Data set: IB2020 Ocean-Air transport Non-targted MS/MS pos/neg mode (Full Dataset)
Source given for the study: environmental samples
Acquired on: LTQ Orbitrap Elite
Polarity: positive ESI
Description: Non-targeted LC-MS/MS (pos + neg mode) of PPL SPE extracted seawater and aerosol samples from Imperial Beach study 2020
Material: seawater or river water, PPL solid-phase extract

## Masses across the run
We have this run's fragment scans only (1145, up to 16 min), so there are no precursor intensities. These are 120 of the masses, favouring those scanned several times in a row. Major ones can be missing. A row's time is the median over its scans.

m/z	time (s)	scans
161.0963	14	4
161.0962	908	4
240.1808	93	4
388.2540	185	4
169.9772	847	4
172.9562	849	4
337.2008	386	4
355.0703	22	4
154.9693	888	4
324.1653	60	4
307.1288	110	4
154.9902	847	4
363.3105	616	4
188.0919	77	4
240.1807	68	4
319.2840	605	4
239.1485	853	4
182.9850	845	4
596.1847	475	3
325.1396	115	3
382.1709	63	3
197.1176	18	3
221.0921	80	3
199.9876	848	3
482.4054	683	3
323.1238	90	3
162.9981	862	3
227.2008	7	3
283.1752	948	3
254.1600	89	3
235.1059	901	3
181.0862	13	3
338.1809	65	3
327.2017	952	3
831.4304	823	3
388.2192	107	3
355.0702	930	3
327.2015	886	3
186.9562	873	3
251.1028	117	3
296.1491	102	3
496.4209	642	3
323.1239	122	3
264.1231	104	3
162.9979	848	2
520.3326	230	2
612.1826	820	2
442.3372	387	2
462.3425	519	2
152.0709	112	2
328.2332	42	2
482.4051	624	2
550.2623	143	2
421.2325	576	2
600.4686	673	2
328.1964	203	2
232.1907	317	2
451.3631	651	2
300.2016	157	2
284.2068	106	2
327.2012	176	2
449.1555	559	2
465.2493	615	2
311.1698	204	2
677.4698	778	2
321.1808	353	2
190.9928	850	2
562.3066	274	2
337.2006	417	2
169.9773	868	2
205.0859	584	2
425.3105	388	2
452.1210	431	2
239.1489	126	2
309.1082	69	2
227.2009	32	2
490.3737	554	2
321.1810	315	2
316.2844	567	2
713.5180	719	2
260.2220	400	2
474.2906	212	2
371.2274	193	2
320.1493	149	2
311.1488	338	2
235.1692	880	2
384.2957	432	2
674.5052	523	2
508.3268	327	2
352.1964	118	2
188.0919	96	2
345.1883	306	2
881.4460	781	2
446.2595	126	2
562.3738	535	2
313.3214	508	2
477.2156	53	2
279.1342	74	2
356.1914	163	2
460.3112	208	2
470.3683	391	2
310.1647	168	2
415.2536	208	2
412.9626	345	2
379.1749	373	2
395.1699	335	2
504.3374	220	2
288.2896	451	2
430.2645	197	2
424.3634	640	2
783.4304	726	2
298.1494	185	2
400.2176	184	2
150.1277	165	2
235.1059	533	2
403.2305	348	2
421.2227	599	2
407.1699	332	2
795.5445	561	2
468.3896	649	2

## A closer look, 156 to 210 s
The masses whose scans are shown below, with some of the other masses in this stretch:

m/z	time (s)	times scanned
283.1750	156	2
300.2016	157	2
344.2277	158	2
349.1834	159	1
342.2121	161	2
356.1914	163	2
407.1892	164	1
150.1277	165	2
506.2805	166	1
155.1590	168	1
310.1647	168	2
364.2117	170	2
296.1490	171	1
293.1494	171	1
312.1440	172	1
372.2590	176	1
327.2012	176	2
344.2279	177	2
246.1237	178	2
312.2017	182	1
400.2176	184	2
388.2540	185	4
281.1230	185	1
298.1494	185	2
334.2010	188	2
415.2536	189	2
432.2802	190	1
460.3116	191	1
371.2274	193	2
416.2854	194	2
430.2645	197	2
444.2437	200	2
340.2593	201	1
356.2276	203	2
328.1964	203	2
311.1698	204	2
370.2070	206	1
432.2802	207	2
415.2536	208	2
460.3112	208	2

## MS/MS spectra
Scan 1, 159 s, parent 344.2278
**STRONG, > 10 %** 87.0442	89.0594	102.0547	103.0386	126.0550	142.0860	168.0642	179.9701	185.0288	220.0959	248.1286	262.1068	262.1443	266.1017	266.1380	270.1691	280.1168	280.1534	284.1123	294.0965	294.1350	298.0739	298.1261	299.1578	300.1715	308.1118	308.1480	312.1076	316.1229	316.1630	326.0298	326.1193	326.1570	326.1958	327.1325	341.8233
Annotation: Tentative composition C14H34NO8+. A better scan would help confirm this.

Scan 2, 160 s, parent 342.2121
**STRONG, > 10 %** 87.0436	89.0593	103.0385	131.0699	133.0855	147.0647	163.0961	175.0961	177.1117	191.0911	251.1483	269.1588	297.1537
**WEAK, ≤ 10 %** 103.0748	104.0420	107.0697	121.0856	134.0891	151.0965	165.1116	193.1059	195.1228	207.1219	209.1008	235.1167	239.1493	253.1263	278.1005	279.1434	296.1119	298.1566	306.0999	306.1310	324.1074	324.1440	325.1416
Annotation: Neutral losses: C2H7N to 297.1537, C3H9NO2 to 251.1483. [M+NH4]+ of C14H28O8; a weak lead is CCOC(=O)COCCOCCOCCOCCOCCO or something close to it.
Candidates for C14H28O8 [M+NH4]+, with the chance of each: CCOC(=O)COCCOCCOCCOCCOCCO (0.42); something else (0.58)

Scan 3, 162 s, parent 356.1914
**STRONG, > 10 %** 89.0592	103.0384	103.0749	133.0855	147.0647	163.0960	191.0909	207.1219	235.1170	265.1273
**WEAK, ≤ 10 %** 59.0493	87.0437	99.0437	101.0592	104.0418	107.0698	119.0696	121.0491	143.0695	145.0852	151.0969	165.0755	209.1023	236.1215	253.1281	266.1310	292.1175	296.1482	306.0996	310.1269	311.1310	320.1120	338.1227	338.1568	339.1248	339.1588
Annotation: Neutral losses: C3H9NO2 to 265.1273. Ion C14H30NO9+, likely [M+NH4]+ of C14H26O9; structure open.
Candidates for C14H26O9 [M+NH4]+, with the chance of each: CCOC(=O)COCCOCCOCCOCCOCC(=O)O (0.21); something else (0.79)

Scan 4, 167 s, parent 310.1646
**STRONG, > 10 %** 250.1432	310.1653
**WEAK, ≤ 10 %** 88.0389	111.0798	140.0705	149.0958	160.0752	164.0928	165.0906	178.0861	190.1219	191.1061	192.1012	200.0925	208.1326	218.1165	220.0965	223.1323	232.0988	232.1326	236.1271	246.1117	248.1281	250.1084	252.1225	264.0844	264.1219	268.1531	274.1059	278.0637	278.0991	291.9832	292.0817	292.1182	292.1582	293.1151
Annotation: The ion is C16H24NO5+.

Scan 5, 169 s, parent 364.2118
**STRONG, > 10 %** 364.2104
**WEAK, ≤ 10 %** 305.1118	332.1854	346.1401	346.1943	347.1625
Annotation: Neutral losses: CH4O to 332.1854. The ion is C20H30NO5+. A better scan would help confirm this.

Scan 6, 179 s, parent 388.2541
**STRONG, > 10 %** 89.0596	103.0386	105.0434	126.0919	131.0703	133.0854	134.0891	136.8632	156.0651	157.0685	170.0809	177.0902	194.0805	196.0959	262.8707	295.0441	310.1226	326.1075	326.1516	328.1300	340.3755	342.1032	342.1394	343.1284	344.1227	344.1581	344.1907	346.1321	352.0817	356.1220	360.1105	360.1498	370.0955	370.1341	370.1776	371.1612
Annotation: Tentative composition C16H38NO9+. A better scan would help confirm this.

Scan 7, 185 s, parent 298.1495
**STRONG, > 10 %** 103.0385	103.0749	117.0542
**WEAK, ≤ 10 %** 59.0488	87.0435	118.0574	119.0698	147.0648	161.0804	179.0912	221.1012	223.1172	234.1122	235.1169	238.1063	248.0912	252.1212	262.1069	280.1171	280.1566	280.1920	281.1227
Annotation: Tentatively COC(=O)COCCOCCOCCOCC(=O)O (C11H20O8, [M+NH4]+). Likely class: Carboxylic acids and derivatives.
Candidates for C11H20O8 [M+NH4]+, with the chance of each: COC(=O)COCCOCCOCCOCC(=O)O (0.57); something else (0.43)

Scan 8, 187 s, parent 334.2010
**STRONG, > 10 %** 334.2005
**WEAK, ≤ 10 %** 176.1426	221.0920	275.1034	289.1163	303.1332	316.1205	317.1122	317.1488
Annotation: The ion is C19H28NO4+. A better scan would help confirm this.

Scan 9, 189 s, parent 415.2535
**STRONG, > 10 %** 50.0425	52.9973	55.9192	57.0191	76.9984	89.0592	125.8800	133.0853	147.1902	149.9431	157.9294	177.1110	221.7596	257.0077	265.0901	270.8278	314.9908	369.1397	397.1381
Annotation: Likely Nonaethylene glycol, OCCOCCOCCOCCOCCOCCOCCOCCOCCO (C18H38O10, [M+H]+).

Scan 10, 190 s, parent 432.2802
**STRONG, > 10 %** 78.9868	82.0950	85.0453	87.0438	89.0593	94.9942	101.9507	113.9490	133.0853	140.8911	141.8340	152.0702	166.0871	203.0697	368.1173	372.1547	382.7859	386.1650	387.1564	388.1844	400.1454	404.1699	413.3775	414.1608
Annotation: The ion is C18H42NO10+. A better scan would help confirm this.

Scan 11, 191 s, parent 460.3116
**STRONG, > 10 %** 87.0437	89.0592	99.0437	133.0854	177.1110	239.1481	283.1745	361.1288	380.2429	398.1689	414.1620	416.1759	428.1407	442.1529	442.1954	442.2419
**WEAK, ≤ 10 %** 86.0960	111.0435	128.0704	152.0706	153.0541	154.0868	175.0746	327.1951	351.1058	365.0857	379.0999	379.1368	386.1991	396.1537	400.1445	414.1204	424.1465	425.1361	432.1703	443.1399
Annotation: Ion C20H46NO10+, likely [M+NH4]+ of C20H42O10; structure open. A better scan would help confirm this.
Candidates for C20H42O10 [M+NH4]+, with the chance of each: PEG-10EO, CCOCCOCCOCCOCCOCCOCCOCCOCCOCCO (0.15); OCCOCCOCCOCCOCCCCOCCOCCOCCOCCO (0.04); OCCOCCOCCOCCCCOCCOCCOCCOCCOCCO (in silico) (0.03); something else (0.78)

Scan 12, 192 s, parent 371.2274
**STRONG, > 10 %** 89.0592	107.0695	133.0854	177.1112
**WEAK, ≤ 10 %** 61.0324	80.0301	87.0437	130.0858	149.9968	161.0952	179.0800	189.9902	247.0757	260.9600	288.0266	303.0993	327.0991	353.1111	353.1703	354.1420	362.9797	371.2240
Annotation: Tentatively Octaethylene glycol, OCCOCCOCCOCCOCCOCCOCCOCCO (C16H34O9, [M+H]+). Likely class: Organooxygen compounds.
Candidates for C16H34O9 [M+H]+, with the chance of each: Octaethylene glycol, OCCOCCOCCOCCOCCOCCOCCOCCO (0.57); something else (0.43)

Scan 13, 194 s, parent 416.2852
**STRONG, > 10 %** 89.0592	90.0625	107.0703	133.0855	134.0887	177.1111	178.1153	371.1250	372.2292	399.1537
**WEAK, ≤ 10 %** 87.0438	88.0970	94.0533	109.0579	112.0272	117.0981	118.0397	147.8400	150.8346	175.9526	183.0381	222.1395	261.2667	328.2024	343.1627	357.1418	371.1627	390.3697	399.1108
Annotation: Ion C18H42NO9+, likely [M+NH4]+ of C18H38O9; structure open. Likely class: Organooxygen compounds.
Candidates for C18H38O9 [M+NH4]+, with the chance of each: 3,6,9,12,15,18,21,24-octaoxahexacosan-1-ol, CCOCCOCCOCCOCCOCCOCCOCCOCCO (0.48); OCCOCCOCCOCCCCOCCOCCOCCOCCO (0.06); something else (0.46)

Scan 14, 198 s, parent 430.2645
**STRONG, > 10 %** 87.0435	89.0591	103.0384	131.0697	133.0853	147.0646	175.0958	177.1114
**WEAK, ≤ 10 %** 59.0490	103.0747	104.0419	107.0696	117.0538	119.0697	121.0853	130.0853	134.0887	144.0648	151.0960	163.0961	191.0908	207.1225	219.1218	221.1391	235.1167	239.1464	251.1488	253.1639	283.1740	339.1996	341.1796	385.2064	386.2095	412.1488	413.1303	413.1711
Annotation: Tentatively CCOC(=O)COCCOCCOCCOCCOCCOCCOCCO (C18H36O10, [M+NH4]+). Likely class: Carboxylic acids and derivatives.
Candidates for C18H36O10 [M+NH4]+, with the chance of each: CCOC(=O)COCCOCCOCCOCCOCCOCCOCCO (0.68); COC(=O)CCOCCOCCOCCOCCOCCOCCOCCO (0.05); something else (0.27)

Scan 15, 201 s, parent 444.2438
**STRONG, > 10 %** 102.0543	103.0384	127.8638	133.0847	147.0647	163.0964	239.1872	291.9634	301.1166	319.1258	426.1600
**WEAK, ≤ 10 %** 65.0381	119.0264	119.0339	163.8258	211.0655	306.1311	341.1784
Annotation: Ion C18H38NO11+, likely [M+NH4]+ of C18H34O11; structure open.
Candidates for C18H34O11 [M+NH4]+, with the chance of each: CC(=O)OCCOCCOCCOCCOCCOCCOCCOCC(=O)O (0.12); something else (0.88)

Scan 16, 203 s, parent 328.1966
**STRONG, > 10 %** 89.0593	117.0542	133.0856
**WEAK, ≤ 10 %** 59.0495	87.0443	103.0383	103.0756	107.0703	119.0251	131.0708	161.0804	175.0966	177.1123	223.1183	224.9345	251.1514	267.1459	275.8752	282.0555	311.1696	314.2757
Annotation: Fragments with one fitting formula: 133.0856 C6H13O3+, 117.0542 C5H9O3+, 89.0593 C4H9O2+. Often a marker: 133.0856 (polyethylene glycol unit), 89.0593 (polyethylene glycol unit); isomers are possible. Ranked ion formulas (unconfirmed): C13H30NO8+, score 0.90. If right, neutral C13H26O8, [M+NH4]+. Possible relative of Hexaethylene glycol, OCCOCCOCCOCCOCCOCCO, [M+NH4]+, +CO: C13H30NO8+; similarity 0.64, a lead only.

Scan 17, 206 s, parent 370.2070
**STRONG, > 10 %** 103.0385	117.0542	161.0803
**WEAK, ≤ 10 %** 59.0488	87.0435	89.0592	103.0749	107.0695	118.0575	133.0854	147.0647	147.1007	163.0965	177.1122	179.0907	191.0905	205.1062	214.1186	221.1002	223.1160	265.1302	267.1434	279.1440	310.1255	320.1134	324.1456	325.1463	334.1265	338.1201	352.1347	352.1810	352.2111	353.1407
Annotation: Ion C15H32NO9+, likely [M+NH4]+ of C15H28O9; structure open. Likely class: Carboxylic acids and derivatives.
Candidates for C15H28O9 [M+NH4]+, with the chance of each: COC(=O)CCOCCOCCOCCOCCOCC(=O)OC (0.18); COC(=O)CCOCCOCCOCCOCCOCCC(=O)O (0.13); CCOC(=O)COCCOCCOCCOCCOCC(=O)OC (in silico) (0.09); something else (0.60)

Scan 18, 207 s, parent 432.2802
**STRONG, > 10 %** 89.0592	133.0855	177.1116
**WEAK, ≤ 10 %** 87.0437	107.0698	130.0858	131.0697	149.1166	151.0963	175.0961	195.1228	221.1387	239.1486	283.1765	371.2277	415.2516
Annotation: Likely Nonaethylene glycol, OCCOCCOCCOCCOCCOCCOCCOCCOCCO (C18H38O10, [M+NH4]+). Likely class: Organooxygen compounds.
Candidates for C18H38O10 [M+NH4]+, with the chance of each: Nonaethylene glycol, OCCOCCOCCOCCOCCOCCOCCOCCOCCO (0.88); something else (0.12)

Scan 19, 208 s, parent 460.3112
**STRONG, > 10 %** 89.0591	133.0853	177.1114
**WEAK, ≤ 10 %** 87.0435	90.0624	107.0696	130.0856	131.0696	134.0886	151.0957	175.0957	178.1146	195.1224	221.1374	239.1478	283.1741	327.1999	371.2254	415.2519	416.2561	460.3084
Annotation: Tentatively PEG-10EO, CCOCCOCCOCCOCCOCCOCCOCCOCCOCCO (C20H42O10, [M+NH4]+). Likely class: Organooxygen compounds.
Candidates for C20H42O10 [M+NH4]+, with the chance of each: PEG-10EO, CCOCCOCCOCCOCCOCCOCCOCCOCCOCCO (0.55); something else (0.45)

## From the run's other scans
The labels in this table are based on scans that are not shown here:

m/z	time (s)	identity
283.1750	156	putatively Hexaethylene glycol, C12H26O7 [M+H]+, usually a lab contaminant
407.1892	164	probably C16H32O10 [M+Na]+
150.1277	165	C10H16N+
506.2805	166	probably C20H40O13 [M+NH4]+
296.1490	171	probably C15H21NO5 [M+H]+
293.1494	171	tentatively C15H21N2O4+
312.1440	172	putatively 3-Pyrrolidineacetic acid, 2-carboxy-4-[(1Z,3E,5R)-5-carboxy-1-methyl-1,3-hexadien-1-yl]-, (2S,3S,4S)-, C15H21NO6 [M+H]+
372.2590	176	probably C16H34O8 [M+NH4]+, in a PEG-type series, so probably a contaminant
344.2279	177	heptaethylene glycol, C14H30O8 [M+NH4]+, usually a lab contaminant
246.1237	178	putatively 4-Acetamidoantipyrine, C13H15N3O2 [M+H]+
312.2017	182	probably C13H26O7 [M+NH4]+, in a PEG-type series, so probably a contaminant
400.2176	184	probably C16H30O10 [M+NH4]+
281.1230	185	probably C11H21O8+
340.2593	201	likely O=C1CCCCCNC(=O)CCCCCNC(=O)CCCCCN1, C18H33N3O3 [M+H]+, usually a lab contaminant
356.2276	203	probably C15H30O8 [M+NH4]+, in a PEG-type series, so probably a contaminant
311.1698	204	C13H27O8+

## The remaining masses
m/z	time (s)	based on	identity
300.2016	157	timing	probably [M+NH4]+ of the molecule that gives 283.1750 (putatively Hexaethylene glycol), usually a lab contaminant
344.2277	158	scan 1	tentatively C14H34NO8+, in a PEG-type series, so probably a contaminant
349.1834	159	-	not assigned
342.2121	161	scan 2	tentatively CCOC(=O)COCCOCCOCCOCCOCCO or an isomer, C14H28O8 [M+NH4]+, usually a lab contaminant
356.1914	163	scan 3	probably C14H26O9 [M+NH4]+
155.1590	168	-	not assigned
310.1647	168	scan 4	C16H24NO5+
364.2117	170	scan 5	probably C20H30NO5+
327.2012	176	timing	probably [M+H]+ of the molecule that gives 344.2279 (heptaethylene glycol), usually a lab contaminant
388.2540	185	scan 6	tentatively C16H38NO9+, in a PEG-type series, so probably a contaminant
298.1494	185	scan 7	tentatively COC(=O)COCCOCCOCCOCC(=O)O, C11H20O8 [M+NH4]+, usually a lab contaminant
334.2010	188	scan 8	probably C19H28NO4+
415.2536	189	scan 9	likely Nonaethylene glycol, C18H38O10 [M+H]+, usually a lab contaminant
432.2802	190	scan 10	probably C18H42NO10+, in a PEG-type series, so probably a contaminant
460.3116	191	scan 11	probably C20H42O10 [M+NH4]+, in a PEG-type series, so probably a contaminant
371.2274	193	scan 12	tentatively Octaethylene glycol, C16H34O9 [M+H]+, usually a lab contaminant
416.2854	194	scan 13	probably C18H38O9 [M+NH4]+, in a PEG-type series, so probably a contaminant
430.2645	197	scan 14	tentatively CCOC(=O)COCCOCCOCCOCCOCCOCCOCCO, C18H36O10 [M+NH4]+, usually a lab contaminant
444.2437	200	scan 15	probably C18H34O11 [M+NH4]+
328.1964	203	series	probably an ethoxylated polymer, one of a series 44.026 Da apart in neutral mass
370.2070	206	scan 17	probably C15H28O9 [M+NH4]+, in a PEG-type series, so probably a contaminant
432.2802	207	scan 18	likely Nonaethylene glycol, C18H38O10 [M+NH4]+, usually a lab contaminant
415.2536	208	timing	probably [M+H]+ of the molecule that gives 432.2802 (likely Nonaethylene glycol), usually a lab contaminant
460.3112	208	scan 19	tentatively PEG-10EO, C20H42O10 [M+NH4]+, usually a lab contaminant

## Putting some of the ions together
- At 156 s, 2 masses probably come from one molecule, putatively Hexaethylene glycol (C12H26O7), usually a lab contaminant: 283.1750 [M+H]+ and 300.2016 [M+NH4]+.
- At 177 s, 2 masses probably come from one molecule, heptaethylene glycol (C14H30O8), usually a lab contaminant: 344.2279 [M+NH4]+ and 327.2012 [M+H]+.
- At 207 s, 2 masses probably come from one molecule, likely Nonaethylene glycol (C18H38O10), usually a lab contaminant: 432.2802 [M+NH4]+ and 415.2536 [M+H]+.